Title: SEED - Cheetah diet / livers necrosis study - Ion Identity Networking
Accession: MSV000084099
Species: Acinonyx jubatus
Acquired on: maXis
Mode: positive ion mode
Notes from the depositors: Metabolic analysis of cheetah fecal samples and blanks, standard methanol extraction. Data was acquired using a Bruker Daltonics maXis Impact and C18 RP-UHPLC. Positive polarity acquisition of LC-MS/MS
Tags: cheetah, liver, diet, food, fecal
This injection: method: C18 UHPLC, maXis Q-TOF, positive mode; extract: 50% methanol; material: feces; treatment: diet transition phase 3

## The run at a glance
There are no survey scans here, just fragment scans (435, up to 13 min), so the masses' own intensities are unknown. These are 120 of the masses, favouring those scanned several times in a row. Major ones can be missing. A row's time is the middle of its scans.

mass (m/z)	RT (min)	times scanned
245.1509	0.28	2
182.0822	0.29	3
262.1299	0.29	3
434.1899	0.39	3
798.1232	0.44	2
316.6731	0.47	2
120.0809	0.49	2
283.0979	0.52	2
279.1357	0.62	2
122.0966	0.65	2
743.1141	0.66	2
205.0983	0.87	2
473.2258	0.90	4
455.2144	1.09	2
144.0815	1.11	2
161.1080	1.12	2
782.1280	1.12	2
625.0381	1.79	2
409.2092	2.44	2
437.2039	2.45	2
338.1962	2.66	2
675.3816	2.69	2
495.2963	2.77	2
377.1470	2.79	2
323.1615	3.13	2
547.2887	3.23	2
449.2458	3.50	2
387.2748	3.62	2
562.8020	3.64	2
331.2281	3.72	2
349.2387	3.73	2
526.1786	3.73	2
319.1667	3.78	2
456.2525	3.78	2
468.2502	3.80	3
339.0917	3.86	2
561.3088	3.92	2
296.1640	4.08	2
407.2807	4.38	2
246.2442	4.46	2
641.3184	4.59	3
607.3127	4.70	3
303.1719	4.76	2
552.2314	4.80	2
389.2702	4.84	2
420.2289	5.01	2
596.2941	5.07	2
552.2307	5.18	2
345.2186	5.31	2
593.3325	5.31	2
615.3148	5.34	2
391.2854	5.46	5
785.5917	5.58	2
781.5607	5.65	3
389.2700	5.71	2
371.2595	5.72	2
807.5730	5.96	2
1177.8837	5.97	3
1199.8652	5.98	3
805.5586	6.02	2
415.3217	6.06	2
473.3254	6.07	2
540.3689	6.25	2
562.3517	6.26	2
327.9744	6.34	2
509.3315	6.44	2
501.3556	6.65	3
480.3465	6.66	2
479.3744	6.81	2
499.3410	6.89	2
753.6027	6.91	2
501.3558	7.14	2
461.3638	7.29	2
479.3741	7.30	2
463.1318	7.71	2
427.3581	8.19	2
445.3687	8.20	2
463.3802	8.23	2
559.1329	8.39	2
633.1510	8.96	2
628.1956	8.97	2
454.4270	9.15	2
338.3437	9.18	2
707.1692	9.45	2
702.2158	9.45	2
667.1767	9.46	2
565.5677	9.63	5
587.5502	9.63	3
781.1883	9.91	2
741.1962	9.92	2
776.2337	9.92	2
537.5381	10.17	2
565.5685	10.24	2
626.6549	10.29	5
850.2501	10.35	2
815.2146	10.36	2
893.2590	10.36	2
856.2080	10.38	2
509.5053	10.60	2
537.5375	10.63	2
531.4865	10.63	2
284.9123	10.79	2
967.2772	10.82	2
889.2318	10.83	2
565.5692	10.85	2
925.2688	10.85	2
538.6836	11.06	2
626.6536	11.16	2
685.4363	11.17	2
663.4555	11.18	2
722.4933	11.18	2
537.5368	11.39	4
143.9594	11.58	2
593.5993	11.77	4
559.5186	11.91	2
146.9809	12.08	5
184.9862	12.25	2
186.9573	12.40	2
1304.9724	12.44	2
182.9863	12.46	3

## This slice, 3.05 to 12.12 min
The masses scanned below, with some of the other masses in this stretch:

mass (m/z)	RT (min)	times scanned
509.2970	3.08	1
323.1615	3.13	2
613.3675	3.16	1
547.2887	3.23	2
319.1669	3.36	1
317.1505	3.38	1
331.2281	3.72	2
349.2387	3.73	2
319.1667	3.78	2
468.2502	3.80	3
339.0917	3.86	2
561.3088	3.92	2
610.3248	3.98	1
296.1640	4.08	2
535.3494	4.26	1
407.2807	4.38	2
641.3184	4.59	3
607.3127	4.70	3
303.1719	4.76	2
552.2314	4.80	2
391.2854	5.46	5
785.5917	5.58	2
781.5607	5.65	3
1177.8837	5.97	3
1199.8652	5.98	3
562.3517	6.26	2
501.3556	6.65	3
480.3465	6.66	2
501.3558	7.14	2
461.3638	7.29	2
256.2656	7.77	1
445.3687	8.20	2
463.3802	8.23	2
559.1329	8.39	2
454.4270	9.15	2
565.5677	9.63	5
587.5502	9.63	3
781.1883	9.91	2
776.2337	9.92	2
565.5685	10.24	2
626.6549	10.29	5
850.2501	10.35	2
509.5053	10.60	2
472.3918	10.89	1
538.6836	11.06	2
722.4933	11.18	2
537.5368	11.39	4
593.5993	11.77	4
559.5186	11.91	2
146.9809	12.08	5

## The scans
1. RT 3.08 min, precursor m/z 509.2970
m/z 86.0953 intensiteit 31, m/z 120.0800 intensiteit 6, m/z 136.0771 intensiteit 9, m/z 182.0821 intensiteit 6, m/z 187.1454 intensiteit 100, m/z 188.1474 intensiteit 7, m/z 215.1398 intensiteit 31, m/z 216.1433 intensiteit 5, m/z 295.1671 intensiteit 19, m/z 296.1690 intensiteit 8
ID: C25H41N4O7+; most likely C25H40N4O7 as [M+H]+. No structure assigned. Confidence 0.97. Likely class: Polypeptides.
Structure candidates for C25H40N4O7 [M+H]+, most likely first:
  CCC(C)C(NC(=O)C(N)C(C)O)C(=O)NC(CC(C)C)C(=O)NC(Cc1ccc(O)cc1)C(=O)O (in silico): 0.07
  CC(C)CC(NC(=O)C(CC(C)C)NC(=O)C(N)C(C)O)C(=O)NC(Cc1ccc(O)cc1)C(=O)O (in silico): 0.04
  other: 0.89
Fragment ions:
  120.0800 = C8H10N+
  136.0771 = C8H10NO+
  182.0821 = C9H12NO3+
  187.1454 = C9H19N2O2+
  215.1398 = C10H19N2O3+
  295.1671 = C15H23N2O4+

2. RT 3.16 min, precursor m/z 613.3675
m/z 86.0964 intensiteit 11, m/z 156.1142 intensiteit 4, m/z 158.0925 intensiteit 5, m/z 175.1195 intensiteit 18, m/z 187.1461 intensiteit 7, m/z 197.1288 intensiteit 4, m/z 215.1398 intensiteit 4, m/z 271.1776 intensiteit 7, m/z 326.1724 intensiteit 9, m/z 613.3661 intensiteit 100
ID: C27H49N8O8+; most likely C27H48N8O8 as [M+H]+. No structure assigned. Confidence 0.94. Likely class: Polypeptides.
Fragment ions:
  86.0964 = C5H12N+
  156.1142 = C7H14N3O+
  158.0925 = C6H12N3O2+
  175.1195 = C6H15N4O2+
  197.1288 = C10H17N2O2+
  215.1398 = C10H19N2O3+
  271.1776 = C12H23N4O3+
  613.3661 = precursor

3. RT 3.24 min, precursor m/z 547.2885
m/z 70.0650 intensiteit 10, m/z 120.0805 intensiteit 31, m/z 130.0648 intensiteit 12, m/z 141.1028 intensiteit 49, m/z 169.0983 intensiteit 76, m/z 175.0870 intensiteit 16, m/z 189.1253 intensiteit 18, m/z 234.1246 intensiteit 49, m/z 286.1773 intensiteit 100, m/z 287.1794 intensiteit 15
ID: C26H39N6O7+; most likely C26H38N6O7 as [M+H]+. No structure assigned. Confidence 0.99. Likely class: Polypeptides.
Structure candidates for C26H38N6O7 [M+H]+, most likely first:
  CC(NC(=O)C1CCCN1C(=O)C(Cc1ccccc1)NC(=O)C(N)CC(N)=O)C(=O)NC(C(=O)O)C(C)C (in silico): 0.23
  other: 0.77
Fragment ions:
  70.0650 = C4H8N+
  120.0805 = C8H10N+
  130.0648 = C9H8N+
  141.1028 = C7H13N2O+
  169.0983 = C8H13N2O2+
  175.0870 = C10H11N2O+
  189.1253 = C11H15N3+•
  234.1246 = C12H16N3O2+
  286.1773 = C13H24N3O4+

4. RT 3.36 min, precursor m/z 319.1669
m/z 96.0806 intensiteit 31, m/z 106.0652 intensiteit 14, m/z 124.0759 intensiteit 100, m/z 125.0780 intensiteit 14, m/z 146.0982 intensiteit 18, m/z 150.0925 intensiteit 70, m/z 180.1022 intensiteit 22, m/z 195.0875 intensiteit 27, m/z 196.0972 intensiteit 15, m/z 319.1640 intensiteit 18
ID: Best ion formula, uncertain: C17H23N2O4+. Confidence 0.82.
Fragment ions:
  96.0806 = C6H10N+
  106.0652 = C7H8N+
  124.0759 = C7H10NO+
  150.0925 = C9H12NO+
  180.1022 = C10H14NO2+
  196.0972 = C10H14NO3+
  319.1640 = precursor

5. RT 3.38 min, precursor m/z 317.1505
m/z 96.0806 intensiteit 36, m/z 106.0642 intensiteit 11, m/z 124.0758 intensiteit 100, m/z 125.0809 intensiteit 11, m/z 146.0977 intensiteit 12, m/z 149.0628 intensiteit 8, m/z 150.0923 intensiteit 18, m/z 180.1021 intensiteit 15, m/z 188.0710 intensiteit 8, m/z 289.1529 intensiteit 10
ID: C17H21N2O4+; most likely C17H20N2O4 as [M+H]+. No structure assigned. Confidence 0.90. Likely class: Carboxylic acids and derivatives.
Fragment ions:
  96.0806 = C6H10N+
  124.0758 = C7H10NO+
  146.0977 = C10H12N+
  150.0923 = C9H12NO+
  180.1021 = C10H14NO2+
  188.0710 = C11H10NO2+

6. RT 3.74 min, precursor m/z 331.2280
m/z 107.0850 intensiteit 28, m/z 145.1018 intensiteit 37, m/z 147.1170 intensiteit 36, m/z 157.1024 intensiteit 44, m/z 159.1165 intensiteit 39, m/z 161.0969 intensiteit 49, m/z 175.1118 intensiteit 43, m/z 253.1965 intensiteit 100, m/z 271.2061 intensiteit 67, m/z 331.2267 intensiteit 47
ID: Level 3: related to the [M+H-H2O]+ ion of 7-hydroxy-1,4a-dimethyl-9-oxo-7-propan-2-yl-2,3,4,4b,5,6,10,10a-octahydrophenanthrene-1-carboxylic acid, CC(C)C1(O)C=C2C(=O)CC3C(C)(C(=O)O)CCCC3(C)C2CC1, with +CH2 (+14.0157 Da). Ion formula C21H31O3+. Treat the relationship as a lead only.
Fragment ions:
  107.0850 = C8H11+
  145.1018 = C11H13+
  147.1170 = C11H15+
  157.1024 = C12H13+
  159.1165 = C12H15+
  161.0969 = C11H13O+
  175.1118 = C12H15O+
  253.1965 = C19H25+ (C2H6O3 lost)
  271.2061 = C19H27O+ (C2H4O2 lost)
  331.2267 = precursor

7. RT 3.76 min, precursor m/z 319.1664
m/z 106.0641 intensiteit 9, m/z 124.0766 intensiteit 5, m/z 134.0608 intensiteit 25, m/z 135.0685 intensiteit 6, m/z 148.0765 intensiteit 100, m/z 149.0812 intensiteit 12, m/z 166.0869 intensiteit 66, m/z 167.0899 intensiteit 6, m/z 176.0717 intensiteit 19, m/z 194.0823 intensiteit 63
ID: C17H23N2O4+; most likely C17H22N2O4 as [M+H]+. No structure assigned. Confidence 0.88.
Fragment ions:
  124.0766 = C7H10NO+
  134.0608 = C8H8NO+
  148.0765 = C9H10NO+
  166.0869 = C9H12NO2+
  176.0717 = C10H10NO2+
  194.0823 = C10H12NO3+

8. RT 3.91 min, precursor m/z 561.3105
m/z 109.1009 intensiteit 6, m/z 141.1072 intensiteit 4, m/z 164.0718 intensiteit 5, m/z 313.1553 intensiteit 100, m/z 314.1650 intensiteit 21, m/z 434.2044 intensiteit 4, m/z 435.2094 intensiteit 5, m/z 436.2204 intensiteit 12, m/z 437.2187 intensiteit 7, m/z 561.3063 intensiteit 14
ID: Best ion formula, uncertain: C32H41N4O5+. Confidence 0.63.
Fragment ions:
  109.1009 = C8H13+
  164.0718 = C9H10NO2+
  313.1553 = C18H21N2O3+
  314.1650 = C21H20N3+
  435.2094 = C29H27N2O2+
  437.2187 = C24H29N4O4+
  561.3063 = precursor

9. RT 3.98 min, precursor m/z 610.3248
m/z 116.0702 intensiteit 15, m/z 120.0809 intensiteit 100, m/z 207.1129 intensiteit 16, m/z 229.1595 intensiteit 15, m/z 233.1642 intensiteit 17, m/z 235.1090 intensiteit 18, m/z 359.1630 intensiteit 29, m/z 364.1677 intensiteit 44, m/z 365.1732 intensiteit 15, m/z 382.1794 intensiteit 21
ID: C32H44N5O7+; most likely C32H43N5O7 as [M+H]+. No structure assigned. Confidence 0.96. Likely class: Polypeptides.
Structure candidates for C32H43N5O7 [M+H]+, most likely first:
  CC(C)CC(NC(=O)C(Cc1ccccc1)NC(=O)C(CO)NC(=O)C(N)Cc1ccccc1)C(=O)N1CCCC1C(=O)O (in silico): 0.14
  CCC(C)C(NC(=O)C(Cc1ccccc1)NC(=O)C(CO)NC(=O)C(N)Cc1ccccc1)C(=O)N1CCCC1C(=O)O (in silico): 0.10
  other: 0.76
Fragment ions:
  116.0702 = C5H10NO2+
  120.0809 = C8H10N+
  207.1129 = C11H15N2O2+
  229.1595 = C16H21O+
  235.1090 = C12H15N2O3+
  364.1677 = C21H22N3O3+
  382.1794 = C21H24N3O4+

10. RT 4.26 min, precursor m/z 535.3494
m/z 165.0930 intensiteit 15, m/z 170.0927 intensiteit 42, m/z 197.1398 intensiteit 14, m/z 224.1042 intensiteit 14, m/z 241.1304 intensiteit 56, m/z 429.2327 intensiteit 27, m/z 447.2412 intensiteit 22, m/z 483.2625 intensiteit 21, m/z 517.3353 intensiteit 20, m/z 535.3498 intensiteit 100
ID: Best ion formula, uncertain: C28H47N4O6+.

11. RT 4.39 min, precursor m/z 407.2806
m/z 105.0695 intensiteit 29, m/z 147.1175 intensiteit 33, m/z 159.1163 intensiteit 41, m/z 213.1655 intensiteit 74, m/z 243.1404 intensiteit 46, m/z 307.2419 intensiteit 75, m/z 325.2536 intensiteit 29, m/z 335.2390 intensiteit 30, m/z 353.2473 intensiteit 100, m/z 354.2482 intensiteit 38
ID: Tentative: 3-alpha-7-beta-12-keto (C24H38O5, [M+H]+), CC(CCC(=O)O)C1CCC2C3C(O)CC4CC(O)CCC4(C)C3CC(=O)C12C, or a close isomer. (Steroids and steroid derivatives).
Fragment ions:
  105.0695 = C8H9+
  147.1175 = C11H15+
  159.1163 = C12H15+
  213.1655 = C16H21+
  307.2419 = C23H31+
  325.2536 = C23H33O+
  335.2390 = C24H31O+
  353.2473 = C24H33O2+ (3 H2O lost)

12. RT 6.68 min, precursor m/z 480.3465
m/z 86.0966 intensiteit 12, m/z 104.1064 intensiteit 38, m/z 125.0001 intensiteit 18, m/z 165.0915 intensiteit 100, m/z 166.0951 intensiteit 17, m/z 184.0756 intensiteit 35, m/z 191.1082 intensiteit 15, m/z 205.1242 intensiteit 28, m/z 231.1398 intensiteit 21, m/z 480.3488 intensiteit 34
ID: C24H51NO6P+; most likely C24H50NO6P as [M+H]+. No structure assigned. Confidence 0.89. Likely class: Glycerophospholipids.
Fragment ions:
  86.0966 = C5H12N+
  104.1064 = C5H14NO+
  125.0001 = C2H6O4P+
  165.0915 = C10H13O2+
  191.1082 = C12H15O2+
  205.1242 = C13H17O2+
  231.1398 = C15H19O2+
  480.3488 = precursor

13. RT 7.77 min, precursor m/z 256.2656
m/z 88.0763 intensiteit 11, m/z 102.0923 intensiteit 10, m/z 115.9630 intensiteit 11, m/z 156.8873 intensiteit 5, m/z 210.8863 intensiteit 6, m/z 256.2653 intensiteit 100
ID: Best ion formula, uncertain: C16H34NO+.

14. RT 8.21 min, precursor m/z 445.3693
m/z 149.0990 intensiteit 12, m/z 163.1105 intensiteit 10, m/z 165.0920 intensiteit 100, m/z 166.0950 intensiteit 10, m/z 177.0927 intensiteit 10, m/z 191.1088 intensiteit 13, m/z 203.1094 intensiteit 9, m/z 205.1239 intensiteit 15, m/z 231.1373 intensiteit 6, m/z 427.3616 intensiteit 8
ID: C29H49O3+; most likely C29H48O3 as [M+H]+. No structure assigned. Confidence 0.71. Likely class: Prenol lipids.
Structure candidates for C29H48O3 [M+H]+, most likely first:
  Cc1c(C)c2c(c(C)c1O)CC(=O)C(C)(CCCC(C)CCCC(C)CCCC(C)C)O2: 0.09
  Cc1c(C)c2c(c(C)c1O)CCC(C)(CCCC(C)CCCC(C)CCCC1(C)CO1)O2 (in silico): 0.07
  Cc1c(C)c2c(c(C)c1O)CCC(C)(CCCC(C)CCCC(C)CCC1OC1(C)C)O2 (in silico): 0.03
  other: 0.81
Fragment ions:
  165.0920 = C10H13O2+
  177.0927 = C11H13O2+
  205.1239 = C13H17O2+
  231.1373 = C15H19O2+

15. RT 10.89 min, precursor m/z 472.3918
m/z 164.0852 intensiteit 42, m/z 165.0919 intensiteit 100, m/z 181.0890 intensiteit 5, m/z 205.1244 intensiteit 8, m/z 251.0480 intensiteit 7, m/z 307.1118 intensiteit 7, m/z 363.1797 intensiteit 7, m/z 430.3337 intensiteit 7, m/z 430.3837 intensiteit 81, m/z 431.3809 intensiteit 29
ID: Formula candidates: C27H55NO3P+ 0.12. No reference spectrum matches.

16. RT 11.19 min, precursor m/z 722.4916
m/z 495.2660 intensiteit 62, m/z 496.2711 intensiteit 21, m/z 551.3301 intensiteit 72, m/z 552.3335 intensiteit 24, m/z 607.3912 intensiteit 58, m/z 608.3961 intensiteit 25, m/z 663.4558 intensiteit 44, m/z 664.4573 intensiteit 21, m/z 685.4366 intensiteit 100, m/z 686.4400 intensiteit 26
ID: No confident formula. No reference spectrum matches.

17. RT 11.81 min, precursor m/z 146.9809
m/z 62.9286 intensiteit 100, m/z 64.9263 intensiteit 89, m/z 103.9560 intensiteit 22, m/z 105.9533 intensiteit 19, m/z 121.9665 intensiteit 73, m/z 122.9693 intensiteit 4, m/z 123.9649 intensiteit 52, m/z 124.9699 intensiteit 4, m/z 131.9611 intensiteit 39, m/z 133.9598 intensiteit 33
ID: Likely inorganic or metal-containing ion. Confidence 0.80.

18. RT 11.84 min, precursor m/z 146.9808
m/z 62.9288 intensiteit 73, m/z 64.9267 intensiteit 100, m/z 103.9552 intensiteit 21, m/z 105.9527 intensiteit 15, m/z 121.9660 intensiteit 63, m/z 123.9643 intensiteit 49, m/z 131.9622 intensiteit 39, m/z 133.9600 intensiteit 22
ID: Likely inorganic or metal-containing ion. Confidence 0.80.

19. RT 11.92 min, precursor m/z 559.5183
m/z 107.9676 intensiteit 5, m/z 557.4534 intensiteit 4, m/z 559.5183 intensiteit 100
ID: Likely inorganic or metal-containing ion. A better scan would help confirm this. Confidence 0.78.

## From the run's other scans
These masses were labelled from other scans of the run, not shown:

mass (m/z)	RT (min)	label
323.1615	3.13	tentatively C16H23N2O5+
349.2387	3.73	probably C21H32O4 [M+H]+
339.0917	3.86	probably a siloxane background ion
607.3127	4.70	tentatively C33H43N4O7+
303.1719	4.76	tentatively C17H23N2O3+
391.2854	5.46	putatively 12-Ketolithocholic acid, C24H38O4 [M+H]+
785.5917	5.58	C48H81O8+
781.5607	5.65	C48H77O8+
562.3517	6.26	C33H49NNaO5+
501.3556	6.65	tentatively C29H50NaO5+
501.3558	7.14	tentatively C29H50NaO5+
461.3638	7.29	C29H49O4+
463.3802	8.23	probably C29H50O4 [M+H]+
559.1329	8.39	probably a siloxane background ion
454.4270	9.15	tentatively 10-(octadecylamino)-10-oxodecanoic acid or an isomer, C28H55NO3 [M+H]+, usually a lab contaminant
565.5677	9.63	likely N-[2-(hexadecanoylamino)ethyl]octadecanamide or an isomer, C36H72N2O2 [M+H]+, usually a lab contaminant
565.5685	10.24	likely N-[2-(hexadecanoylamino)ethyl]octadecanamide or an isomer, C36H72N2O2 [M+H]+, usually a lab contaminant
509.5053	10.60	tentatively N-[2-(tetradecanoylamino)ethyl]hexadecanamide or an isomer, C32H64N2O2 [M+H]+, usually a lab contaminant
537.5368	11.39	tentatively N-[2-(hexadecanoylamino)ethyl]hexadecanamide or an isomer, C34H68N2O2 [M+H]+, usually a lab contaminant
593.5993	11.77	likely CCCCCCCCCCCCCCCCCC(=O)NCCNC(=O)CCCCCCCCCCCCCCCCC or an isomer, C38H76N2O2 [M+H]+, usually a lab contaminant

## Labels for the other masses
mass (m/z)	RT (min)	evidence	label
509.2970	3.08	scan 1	probably C25H40N4O7 [M+H]+
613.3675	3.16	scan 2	probably C27H48N8O8 [M+H]+
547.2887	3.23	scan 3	probably C26H38N6O7 [M+H]+
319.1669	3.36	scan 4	tentatively C17H23N2O4+
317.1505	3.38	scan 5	probably C17H20N2O4 [M+H]+
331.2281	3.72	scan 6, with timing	probably [M+H-H2O]+ of the molecule that gives 349.2387 (C21H32O4)
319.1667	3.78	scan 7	probably C17H22N2O4 [M+H]+
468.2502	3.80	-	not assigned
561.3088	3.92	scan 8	tentatively C32H41N4O5+
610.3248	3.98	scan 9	probably C32H43N5O7 [M+H]+
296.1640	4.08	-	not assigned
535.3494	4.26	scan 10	tentatively C28H47N4O6+
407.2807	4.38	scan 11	tentatively 3-alpha-7-beta-12-keto or an isomer, C24H38O5 [M+H]+
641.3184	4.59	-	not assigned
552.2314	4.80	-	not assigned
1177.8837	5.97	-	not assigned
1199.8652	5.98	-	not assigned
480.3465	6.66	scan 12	probably C24H50NO6P [M+H]+
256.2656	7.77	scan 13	tentatively C16H34NO+
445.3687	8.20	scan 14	probably C29H48O3 [M+H]+
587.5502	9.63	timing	probably [M+Na]+ of the molecule that gives 565.5677 (likely N-[2-(hexadecanoylamino)ethyl]octadecanamide or an isomer), usually a lab contaminant
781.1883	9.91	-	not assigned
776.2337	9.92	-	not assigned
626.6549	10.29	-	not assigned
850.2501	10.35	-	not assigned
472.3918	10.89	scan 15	not assigned
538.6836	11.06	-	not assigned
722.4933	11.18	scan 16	not assigned
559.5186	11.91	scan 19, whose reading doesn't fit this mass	not assigned
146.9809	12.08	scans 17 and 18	probably an inorganic or metal-containing ion

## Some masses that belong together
- At 3.73 min, 2 masses probably come from one molecule, C21H32O4: 349.2387 [M+H]+ and 331.2281 [M+H-H2O]+.
- At 9.63 min, 2 masses probably come from one molecule, likely N-[2-(hexadecanoylamino)ethyl]octadecanamide or an isomer (C36H72N2O2), usually a lab contaminant: 565.5677 [M+H]+ and 587.5502 [M+Na]+.